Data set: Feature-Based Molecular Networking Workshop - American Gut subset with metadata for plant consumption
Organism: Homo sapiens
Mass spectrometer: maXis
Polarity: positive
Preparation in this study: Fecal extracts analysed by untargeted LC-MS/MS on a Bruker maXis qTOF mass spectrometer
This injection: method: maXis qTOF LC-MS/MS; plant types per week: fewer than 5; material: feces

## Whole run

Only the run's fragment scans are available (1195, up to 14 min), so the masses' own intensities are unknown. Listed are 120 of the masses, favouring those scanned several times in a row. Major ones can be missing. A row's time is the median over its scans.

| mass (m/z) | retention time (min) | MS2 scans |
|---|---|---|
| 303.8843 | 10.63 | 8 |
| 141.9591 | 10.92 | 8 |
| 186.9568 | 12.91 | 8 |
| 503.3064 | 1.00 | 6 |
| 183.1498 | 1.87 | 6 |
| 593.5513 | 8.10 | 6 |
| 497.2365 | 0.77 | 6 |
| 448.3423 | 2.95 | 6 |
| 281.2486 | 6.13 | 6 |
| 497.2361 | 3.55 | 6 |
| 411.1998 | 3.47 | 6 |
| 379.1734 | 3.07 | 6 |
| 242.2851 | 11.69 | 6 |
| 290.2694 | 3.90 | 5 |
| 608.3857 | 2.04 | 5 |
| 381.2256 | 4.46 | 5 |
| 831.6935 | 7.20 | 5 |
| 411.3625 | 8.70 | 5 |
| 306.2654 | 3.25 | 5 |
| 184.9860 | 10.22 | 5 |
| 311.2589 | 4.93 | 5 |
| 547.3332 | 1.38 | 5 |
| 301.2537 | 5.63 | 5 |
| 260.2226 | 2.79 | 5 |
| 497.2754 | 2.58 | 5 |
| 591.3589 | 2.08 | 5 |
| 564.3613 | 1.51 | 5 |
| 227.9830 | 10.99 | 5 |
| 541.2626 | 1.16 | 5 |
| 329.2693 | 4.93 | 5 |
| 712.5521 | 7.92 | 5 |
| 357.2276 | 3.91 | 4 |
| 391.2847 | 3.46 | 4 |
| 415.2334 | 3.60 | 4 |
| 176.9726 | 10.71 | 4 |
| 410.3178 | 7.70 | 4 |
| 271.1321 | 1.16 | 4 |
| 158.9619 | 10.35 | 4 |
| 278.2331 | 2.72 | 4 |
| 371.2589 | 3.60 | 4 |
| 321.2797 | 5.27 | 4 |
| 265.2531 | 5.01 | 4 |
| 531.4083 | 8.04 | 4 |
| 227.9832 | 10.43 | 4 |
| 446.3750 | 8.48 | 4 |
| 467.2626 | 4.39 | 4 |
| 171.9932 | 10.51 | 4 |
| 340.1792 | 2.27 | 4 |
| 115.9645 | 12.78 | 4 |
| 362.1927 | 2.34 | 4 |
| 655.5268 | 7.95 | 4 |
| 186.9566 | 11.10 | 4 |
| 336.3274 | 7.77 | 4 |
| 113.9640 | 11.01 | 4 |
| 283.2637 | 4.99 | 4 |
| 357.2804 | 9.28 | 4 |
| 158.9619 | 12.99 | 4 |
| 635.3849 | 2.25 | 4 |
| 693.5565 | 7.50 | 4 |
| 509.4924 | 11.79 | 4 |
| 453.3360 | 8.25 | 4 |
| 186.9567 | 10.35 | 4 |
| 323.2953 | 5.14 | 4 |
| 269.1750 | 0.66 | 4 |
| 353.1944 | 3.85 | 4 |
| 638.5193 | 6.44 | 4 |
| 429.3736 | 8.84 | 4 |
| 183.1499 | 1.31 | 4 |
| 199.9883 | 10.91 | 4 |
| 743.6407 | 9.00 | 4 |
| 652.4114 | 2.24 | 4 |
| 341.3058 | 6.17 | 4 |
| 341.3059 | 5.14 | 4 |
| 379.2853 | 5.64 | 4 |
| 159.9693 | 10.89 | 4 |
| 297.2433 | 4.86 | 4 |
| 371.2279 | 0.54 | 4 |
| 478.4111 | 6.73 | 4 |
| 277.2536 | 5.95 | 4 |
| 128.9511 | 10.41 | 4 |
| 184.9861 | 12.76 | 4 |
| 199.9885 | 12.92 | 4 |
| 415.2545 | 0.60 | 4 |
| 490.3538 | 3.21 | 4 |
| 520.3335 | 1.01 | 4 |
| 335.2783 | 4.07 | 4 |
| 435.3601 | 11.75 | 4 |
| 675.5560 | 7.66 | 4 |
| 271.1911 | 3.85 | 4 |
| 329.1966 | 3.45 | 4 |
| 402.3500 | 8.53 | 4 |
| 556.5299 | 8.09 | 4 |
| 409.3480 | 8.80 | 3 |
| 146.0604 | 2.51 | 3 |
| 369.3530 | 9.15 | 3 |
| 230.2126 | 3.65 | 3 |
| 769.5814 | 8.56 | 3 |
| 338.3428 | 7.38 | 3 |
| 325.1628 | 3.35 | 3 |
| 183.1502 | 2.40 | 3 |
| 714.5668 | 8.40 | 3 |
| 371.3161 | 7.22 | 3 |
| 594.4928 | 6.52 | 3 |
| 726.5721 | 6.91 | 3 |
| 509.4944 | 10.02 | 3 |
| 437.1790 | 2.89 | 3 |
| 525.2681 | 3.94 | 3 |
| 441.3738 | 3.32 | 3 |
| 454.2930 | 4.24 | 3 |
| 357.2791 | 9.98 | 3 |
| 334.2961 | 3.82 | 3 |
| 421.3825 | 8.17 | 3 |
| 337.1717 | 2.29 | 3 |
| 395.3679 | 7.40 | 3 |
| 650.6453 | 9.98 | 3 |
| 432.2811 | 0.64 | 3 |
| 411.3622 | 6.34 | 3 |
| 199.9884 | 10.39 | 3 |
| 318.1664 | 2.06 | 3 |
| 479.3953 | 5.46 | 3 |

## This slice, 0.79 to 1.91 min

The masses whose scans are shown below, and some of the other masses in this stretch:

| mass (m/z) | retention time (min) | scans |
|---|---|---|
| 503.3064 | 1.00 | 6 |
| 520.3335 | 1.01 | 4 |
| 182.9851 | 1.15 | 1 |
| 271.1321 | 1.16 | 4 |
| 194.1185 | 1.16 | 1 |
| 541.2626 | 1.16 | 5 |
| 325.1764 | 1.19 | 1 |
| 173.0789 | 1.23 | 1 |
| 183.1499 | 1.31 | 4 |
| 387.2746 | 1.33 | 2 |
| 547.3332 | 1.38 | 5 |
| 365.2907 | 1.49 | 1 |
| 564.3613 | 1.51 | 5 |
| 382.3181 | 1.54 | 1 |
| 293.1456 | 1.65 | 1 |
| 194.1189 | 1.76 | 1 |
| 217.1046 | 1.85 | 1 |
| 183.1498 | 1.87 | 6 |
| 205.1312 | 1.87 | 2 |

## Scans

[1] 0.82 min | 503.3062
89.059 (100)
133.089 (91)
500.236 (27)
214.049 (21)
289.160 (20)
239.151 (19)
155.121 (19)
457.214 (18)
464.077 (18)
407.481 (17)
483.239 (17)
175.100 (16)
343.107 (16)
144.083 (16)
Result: Small ions: 89.059 C4H9O2+. Possible markers: 89.059 (polyethylene glycol unit). No confident formula. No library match.

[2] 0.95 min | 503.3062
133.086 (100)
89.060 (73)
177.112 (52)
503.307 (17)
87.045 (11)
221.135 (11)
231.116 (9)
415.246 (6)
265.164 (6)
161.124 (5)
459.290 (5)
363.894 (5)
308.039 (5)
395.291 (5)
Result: Tentative: undecaethylene glycol (C22H46O12, [M+H]+), OCCOCCOCCOCCOCCOCCOCCOCCOCCOCCOCCO, or a close isomer.
Peak formulas, by exact mass: 87.045 C4H7O2+; 89.060 C4H9O2+; 133.086 C6H13O3+; 177.112 C8H17O4+; 265.164 C12H25O6+; 503.307 precursor

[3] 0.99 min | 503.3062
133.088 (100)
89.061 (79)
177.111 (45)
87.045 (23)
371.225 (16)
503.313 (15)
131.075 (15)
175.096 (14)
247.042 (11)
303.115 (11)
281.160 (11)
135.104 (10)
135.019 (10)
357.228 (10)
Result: Ion formula C22H47O12+; adduct and structure open. This scan alone may not settle the call.

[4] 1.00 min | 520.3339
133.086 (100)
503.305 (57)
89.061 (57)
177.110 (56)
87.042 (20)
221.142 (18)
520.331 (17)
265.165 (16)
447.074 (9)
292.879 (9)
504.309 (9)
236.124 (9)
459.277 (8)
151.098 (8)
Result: Elutes with scan 2, and together they fit one molecule, C22H46O12, as [M+H]+ there and [M+NH4]+ here. Tentatively undecaethylene glycol, OCCOCCOCCOCCOCCOCCOCCOCCOCCOCCOCCO (C22H46O12, [M+NH4]+). This ion alone may not settle the call.
Peak formulas, by exact mass: 89.061 C4H9O2+; 133.086 C6H13O3+; 151.098 C6H15O4+; 221.142 C13H19NO2+•; 265.165 C12H25O6+; 503.305 C22H47O12+ (loss of NH3); 520.331 precursor

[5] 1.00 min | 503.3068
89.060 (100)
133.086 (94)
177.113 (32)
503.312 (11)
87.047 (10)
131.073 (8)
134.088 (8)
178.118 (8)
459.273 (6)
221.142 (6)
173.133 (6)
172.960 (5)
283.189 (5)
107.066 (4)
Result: [M+H]+ of C22H46O12, probably undecaethylene glycol, OCCOCCOCCOCCOCCOCCOCCOCCOCCOCCOCCO. This scan alone may not settle the call.
Peak formulas, by exact mass: 89.060 C4H9O2+ (piece *CCOCCO); 133.086 C6H13O3+ (piece *CCOCCOCCO); 173.133 C13H17+; 177.113 C8H17O4+ (piece *CCOCCOCCOCCO); 503.312 precursor
Chance of each structure for C22H46O12 [M+H]+: undecaethylene glycol, OCCOCCOCCOCCOCCOCCOCCOCCOCCOCCOCCO: 78%; not listed: 22%

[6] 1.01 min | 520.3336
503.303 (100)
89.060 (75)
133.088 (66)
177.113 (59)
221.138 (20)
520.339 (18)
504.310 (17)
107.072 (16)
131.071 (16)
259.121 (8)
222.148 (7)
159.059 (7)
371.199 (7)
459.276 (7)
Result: Elutes with scan 5, and the two masses fit one molecule, C22H46O12, as [M+H]+ there and [M+NH4]+ here. The ion is then C22H50NO12+.
Peak formulas, by exact mass: 89.060 C4H9O2+; 131.071 C6H11O3+; 177.113 C8H17O4+; 221.138 C10H21O5+; 222.148 C13H20NO2+; 520.339 precursor

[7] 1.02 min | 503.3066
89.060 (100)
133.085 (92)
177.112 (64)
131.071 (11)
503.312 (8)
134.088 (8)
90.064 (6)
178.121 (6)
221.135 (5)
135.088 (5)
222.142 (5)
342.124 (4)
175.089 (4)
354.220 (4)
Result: Formula C22H46O12, ion [M+H]+. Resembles undecaethylene glycol (OCCOCCOCCOCCOCCOCCOCCOCCOCCOCCOCCO) but not peak for peak; possibly an isomer.
Peak formulas, by exact mass: 89.060 C4H9O2+; 131.071 C6H11O3+; 133.085 C6H13O3+; 177.112 C8H17O4+; 503.312 precursor

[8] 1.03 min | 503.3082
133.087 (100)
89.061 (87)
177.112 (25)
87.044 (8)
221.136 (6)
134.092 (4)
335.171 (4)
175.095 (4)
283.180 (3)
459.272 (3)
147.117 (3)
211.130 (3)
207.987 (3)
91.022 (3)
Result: Tentatively undecaethylene glycol, OCCOCCOCCOCCOCCOCCOCCOCCOCCOCCOCCO (C22H46O12, [M+H]+).
Peak formulas, by exact mass: 87.044 C4H7O2+; 89.061 C4H9O2+; 133.087 C6H13O3+; 177.112 C8H17O4+
Chance of each structure for C22H46O12 [M+H]+: undecaethylene glycol, OCCOCCOCCOCCOCCOCCOCCOCCOCCOCCOCCO: 54%; not listed: 46%

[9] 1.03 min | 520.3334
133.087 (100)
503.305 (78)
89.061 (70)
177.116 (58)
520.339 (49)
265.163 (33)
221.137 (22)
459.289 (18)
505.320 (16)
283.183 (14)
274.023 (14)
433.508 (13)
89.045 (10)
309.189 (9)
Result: Appears at about the same time as scan 5, and the two masses fit one molecule, C22H46O12, as [M+H]+ there and [M+NH4]+ here. That would make the ion C22H50NO12+.
Peak formulas, by exact mass: 133.087 C6H13O3+; 177.116 C11H15NO+•; 265.163 C12H25O6+; 503.305 C22H47O12+ (loss of NH3); 520.339 precursor

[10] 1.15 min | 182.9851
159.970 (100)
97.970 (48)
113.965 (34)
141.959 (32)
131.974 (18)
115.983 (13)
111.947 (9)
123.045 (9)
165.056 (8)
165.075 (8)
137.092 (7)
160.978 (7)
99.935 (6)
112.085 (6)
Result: Reads as inorganic or metal-containing ion.

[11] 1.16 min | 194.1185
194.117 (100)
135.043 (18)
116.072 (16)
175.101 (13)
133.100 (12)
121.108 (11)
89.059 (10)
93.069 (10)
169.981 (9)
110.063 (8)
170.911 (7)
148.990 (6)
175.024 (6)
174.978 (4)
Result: Losses from the precursor: C6H6 to 116.072. Small ions: 116.072 C5H10NO2+, 89.059 C4H9O2+. Possible markers: 89.059 (polyethylene glycol unit). No confident formula. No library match.

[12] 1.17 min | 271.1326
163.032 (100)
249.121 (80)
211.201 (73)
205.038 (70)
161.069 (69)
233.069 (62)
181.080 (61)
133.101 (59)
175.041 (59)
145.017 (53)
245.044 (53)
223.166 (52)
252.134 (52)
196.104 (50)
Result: Small ions: 133.101 C10H13+. No confident formula. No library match.

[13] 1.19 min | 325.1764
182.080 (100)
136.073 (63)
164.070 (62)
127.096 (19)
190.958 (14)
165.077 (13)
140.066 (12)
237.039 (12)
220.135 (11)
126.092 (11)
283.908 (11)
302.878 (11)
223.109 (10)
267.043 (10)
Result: Ion formula probably C16H25N2O5+.

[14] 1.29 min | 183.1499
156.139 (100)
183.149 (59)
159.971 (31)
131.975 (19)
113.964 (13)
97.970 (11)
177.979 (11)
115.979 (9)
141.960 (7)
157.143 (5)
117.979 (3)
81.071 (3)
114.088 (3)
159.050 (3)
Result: C10H19N2O+; most likely C10H18N2O as [M+H]+. No structure assigned.
Peak formulas, by exact mass: 156.139 C9H18NO+ (loss of HCN); 183.149 precursor

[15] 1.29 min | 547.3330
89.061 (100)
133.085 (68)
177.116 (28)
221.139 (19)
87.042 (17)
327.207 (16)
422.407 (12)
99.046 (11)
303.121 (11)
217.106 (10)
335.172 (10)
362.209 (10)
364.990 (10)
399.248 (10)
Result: [M+H]+ of C24H50O13, probably dodecaethylene glycol, OCCOCCOCCOCCOCCOCCOCCOCCOCCOCCOCCOCCO.
Peak formulas, by exact mass: 89.061 C4H9O2+ (piece *CCOCCO); 133.085 C6H13O3+ (piece *CCOCCOCCO); 217.106 C10H17O5+; 221.139 C10H21O5+ (piece *CCOCCOCCOCCOCCO)
Chance of each structure for C24H50O13 [M+H]+: dodecaethylene glycol, OCCOCCOCCOCCOCCOCCOCCOCCOCCOCCOCCOCCO: 82%; OCCOCCOCCOCCOCCOCCCCOCCOCCOCCOCCOCCOO: 7%; not listed: 11%

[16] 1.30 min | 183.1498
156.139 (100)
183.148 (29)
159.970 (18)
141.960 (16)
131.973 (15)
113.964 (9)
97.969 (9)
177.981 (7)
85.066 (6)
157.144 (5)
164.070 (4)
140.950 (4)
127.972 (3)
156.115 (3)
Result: C10H19N2O+; most likely C10H18N2O as [M+H]+. No structure assigned.
Peak formulas, by exact mass: 85.066 C5H9O+ (loss of C5H10N2); 156.139 C9H18NO+ (loss of HCN); 183.148 precursor

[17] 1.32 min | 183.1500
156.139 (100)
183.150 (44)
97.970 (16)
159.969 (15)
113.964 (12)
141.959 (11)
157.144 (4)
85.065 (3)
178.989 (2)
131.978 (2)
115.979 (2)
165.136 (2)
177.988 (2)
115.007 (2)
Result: C10H19N2O+; most likely C10H18N2O as [M+H]+. No structure assigned.
Peak formulas, by exact mass: 156.139 C9H18NO+ (loss of HCN); 183.150 precursor

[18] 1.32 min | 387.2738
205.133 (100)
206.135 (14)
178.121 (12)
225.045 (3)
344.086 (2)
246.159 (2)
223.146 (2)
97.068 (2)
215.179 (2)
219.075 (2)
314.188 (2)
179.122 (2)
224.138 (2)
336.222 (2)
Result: Appears at about the same time as scan 14, and the two masses fit one molecule, C10H18N2O, as [M+H]+ there and [2M+Na]+ here. That would make the ion C20H36N4NaO2+.
Peak formulas, by exact mass: 178.121 C9H17NNaO+

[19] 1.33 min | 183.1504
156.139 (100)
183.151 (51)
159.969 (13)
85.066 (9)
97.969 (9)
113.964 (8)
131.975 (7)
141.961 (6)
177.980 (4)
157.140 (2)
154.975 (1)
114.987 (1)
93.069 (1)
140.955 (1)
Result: C10H19N2O+; most likely C10H18N2O as [M+H]+. No structure assigned. This scan alone may not settle the call.
Peak formulas, by exact mass: 85.066 C5H9O+ (loss of C5H10N2); 156.139 C9H18NO+ (loss of HCN); 183.151 precursor

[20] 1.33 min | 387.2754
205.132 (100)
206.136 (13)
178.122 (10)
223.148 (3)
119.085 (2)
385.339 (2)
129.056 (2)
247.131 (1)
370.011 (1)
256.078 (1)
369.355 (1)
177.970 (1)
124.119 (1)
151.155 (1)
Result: Appears at about the same time as scan 14, and the two masses fit one molecule, C10H18N2O, as [M+H]+ there and [2M+Na]+ here. The ion is then C20H36N4NaO2+.
Peak formulas, by exact mass: 205.132 C10H18N2NaO+

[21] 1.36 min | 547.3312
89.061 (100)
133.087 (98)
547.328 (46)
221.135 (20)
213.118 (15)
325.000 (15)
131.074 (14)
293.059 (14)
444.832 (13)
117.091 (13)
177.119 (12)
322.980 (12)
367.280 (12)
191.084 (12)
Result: [M+H]+ of C24H50O13, probably dodecaethylene glycol, OCCOCCOCCOCCOCCOCCOCCOCCOCCOCCOCCOCCO. Likely class: Organooxygen compounds.
Peak formulas, by exact mass: 89.061 C4H9O2+ (piece *CCOCCO); 117.091 C6H13O2+; 133.087 C6H13O3+ (piece *CCOCCOCCO); 221.135 C17H17+; 547.328 precursor
Chance of each structure for C24H50O13 [M+H]+: dodecaethylene glycol, OCCOCCOCCOCCOCCOCCOCCOCCOCCOCCOCCOCCO: 82%; OCCOCCOCCOCCOCCOCCCCOCCOCCOCCOCCOCCOO: 9%; not listed: 9%

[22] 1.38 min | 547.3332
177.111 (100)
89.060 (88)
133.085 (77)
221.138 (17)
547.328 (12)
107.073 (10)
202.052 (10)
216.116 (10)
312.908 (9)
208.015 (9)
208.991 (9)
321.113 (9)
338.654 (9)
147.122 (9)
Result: Ion formula probably C24H51O13+.
Peak formulas, by exact mass: 89.060 C4H9O2+; 133.085 C6H13O3+; 221.138 C10H21O5+; 547.328 precursor

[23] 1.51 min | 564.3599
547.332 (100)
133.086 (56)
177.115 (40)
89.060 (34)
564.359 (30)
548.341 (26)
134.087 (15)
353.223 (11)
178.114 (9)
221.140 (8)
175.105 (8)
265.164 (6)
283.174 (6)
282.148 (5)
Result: Ion formula C24H54NO13+; adduct and structure open.
Peak formulas, by exact mass: 89.060 C4H9O2+; 133.086 C6H13O3+; 177.115 C11H15NO+•; 221.140 C10H21O5+; 265.164 C12H25O6+; 282.148 C18H20NO2+; 283.174 C12H27O7+; 547.332 C24H51O13+ (loss of NH3); 564.359 precursor

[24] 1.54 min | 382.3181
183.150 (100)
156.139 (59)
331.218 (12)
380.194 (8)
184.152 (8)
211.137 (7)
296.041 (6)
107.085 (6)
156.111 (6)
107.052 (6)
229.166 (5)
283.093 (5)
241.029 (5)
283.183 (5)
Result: Small ions: 156.139 C9H18NO+, 107.085 C8H11+. No confident formula. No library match.

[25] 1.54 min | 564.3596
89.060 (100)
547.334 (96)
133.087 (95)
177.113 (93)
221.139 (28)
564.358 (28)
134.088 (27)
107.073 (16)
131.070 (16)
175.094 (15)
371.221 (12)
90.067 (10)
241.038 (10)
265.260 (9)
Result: [M+NH4]+ of C24H50O13, probably dodecaethylene glycol, OCCOCCOCCOCCOCCOCCOCCOCCOCCOCCOCCOCCO.
Peak formulas, by exact mass: 89.060 C4H9O2+ (piece *CCOCCO); 131.070 C6H11O3+; 133.087 C6H13O3+ (piece *CCOCCOCCO); 177.113 C8H17O4+ (piece *CCOCCOCCOCCO); 221.139 C10H21O5+ (piece *CCOCCOCCOCCOCCO); 547.334 C24H51O13+ (loss of NH3); 564.358 precursor
Chance of each structure for C24H50O13 [M+NH4]+: dodecaethylene glycol, OCCOCCOCCOCCOCCOCCOCCOCCOCCOCCOCCOCCO: 90%; not listed: 10%

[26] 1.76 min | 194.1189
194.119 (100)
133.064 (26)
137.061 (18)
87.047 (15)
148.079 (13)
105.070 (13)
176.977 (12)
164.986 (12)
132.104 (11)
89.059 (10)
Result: Ion formula probably C11H16NO2+.
Peak formulas, by exact mass: 105.070 C8H9+ (loss of C3H7NO2); 133.064 C9H9O+ (loss of C2H7NO); 137.061 C8H9O2+ (loss of C3H7N); 194.119 precursor

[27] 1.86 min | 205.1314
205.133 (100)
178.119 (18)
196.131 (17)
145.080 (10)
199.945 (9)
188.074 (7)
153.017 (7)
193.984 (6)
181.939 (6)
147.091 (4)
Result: Ion formula C10H18N2NaO+; adduct and structure open. This ion alone may not settle the call.

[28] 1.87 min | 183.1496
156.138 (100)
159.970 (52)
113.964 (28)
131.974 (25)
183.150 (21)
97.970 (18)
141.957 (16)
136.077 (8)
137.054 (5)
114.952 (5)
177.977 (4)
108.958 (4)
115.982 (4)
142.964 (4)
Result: C10H19N2O+; most likely C10H18N2O as [M+H]+. No structure assigned. Much of the strong signal is not assigned to this ion.

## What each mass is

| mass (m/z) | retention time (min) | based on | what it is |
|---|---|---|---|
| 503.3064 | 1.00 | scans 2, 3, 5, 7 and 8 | likely undecaethylene glycol, C22H46O12 [M+H]+, usually a lab contaminant |
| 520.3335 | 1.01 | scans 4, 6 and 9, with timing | probably [M+NH4]+ of the molecule that gives 503.3064 (likely undecaethylene glycol), usually a lab contaminant |
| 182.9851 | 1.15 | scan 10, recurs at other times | probably an inorganic or metal-containing ion (perhaps background, or a peak's tail) |
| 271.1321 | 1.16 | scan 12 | unassigned |
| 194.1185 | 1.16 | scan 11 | unassigned |
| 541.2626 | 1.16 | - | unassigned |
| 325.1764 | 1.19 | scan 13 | tentatively C16H25N2O5+ |
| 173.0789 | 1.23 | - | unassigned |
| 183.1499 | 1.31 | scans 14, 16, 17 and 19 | probably C10H18N2O [M+H]+ |
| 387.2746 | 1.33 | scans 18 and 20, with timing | probably [2M+Na]+ of the molecule that gives 183.1499 (C10H18N2O) |
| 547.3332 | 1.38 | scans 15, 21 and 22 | likely dodecaethylene glycol, C24H50O13 [M+H]+, usually a lab contaminant |
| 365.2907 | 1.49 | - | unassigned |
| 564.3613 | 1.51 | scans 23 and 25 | likely dodecaethylene glycol, C24H50O13 [M+NH4]+, usually a lab contaminant |
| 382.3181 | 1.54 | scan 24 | unassigned |
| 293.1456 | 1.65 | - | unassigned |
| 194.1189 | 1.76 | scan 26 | tentatively C11H16NO2+ |
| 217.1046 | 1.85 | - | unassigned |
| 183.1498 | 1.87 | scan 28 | probably C10H18N2O [M+H]+ (the spectrum may be mixed) |
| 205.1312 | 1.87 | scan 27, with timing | probably [M+Na]+ of the molecule that gives 183.1498 (C10H18N2O) |

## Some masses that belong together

- At 1.00 min, 2 masses probably come from one molecule, likely undecaethylene glycol (C22H46O12), usually a lab contaminant: 503.3064 [M+H]+ and 520.3335 [M+NH4]+.
- At 1.31 min, 2 masses probably come from one molecule, C10H18N2O: 183.1499 [M+H]+ and 387.2746 [2M+Na]+.
- At 1.87 min, 2 masses probably come from one molecule, C10H18N2O: 183.1498 [M+H]+ and 205.1312 [M+Na]+.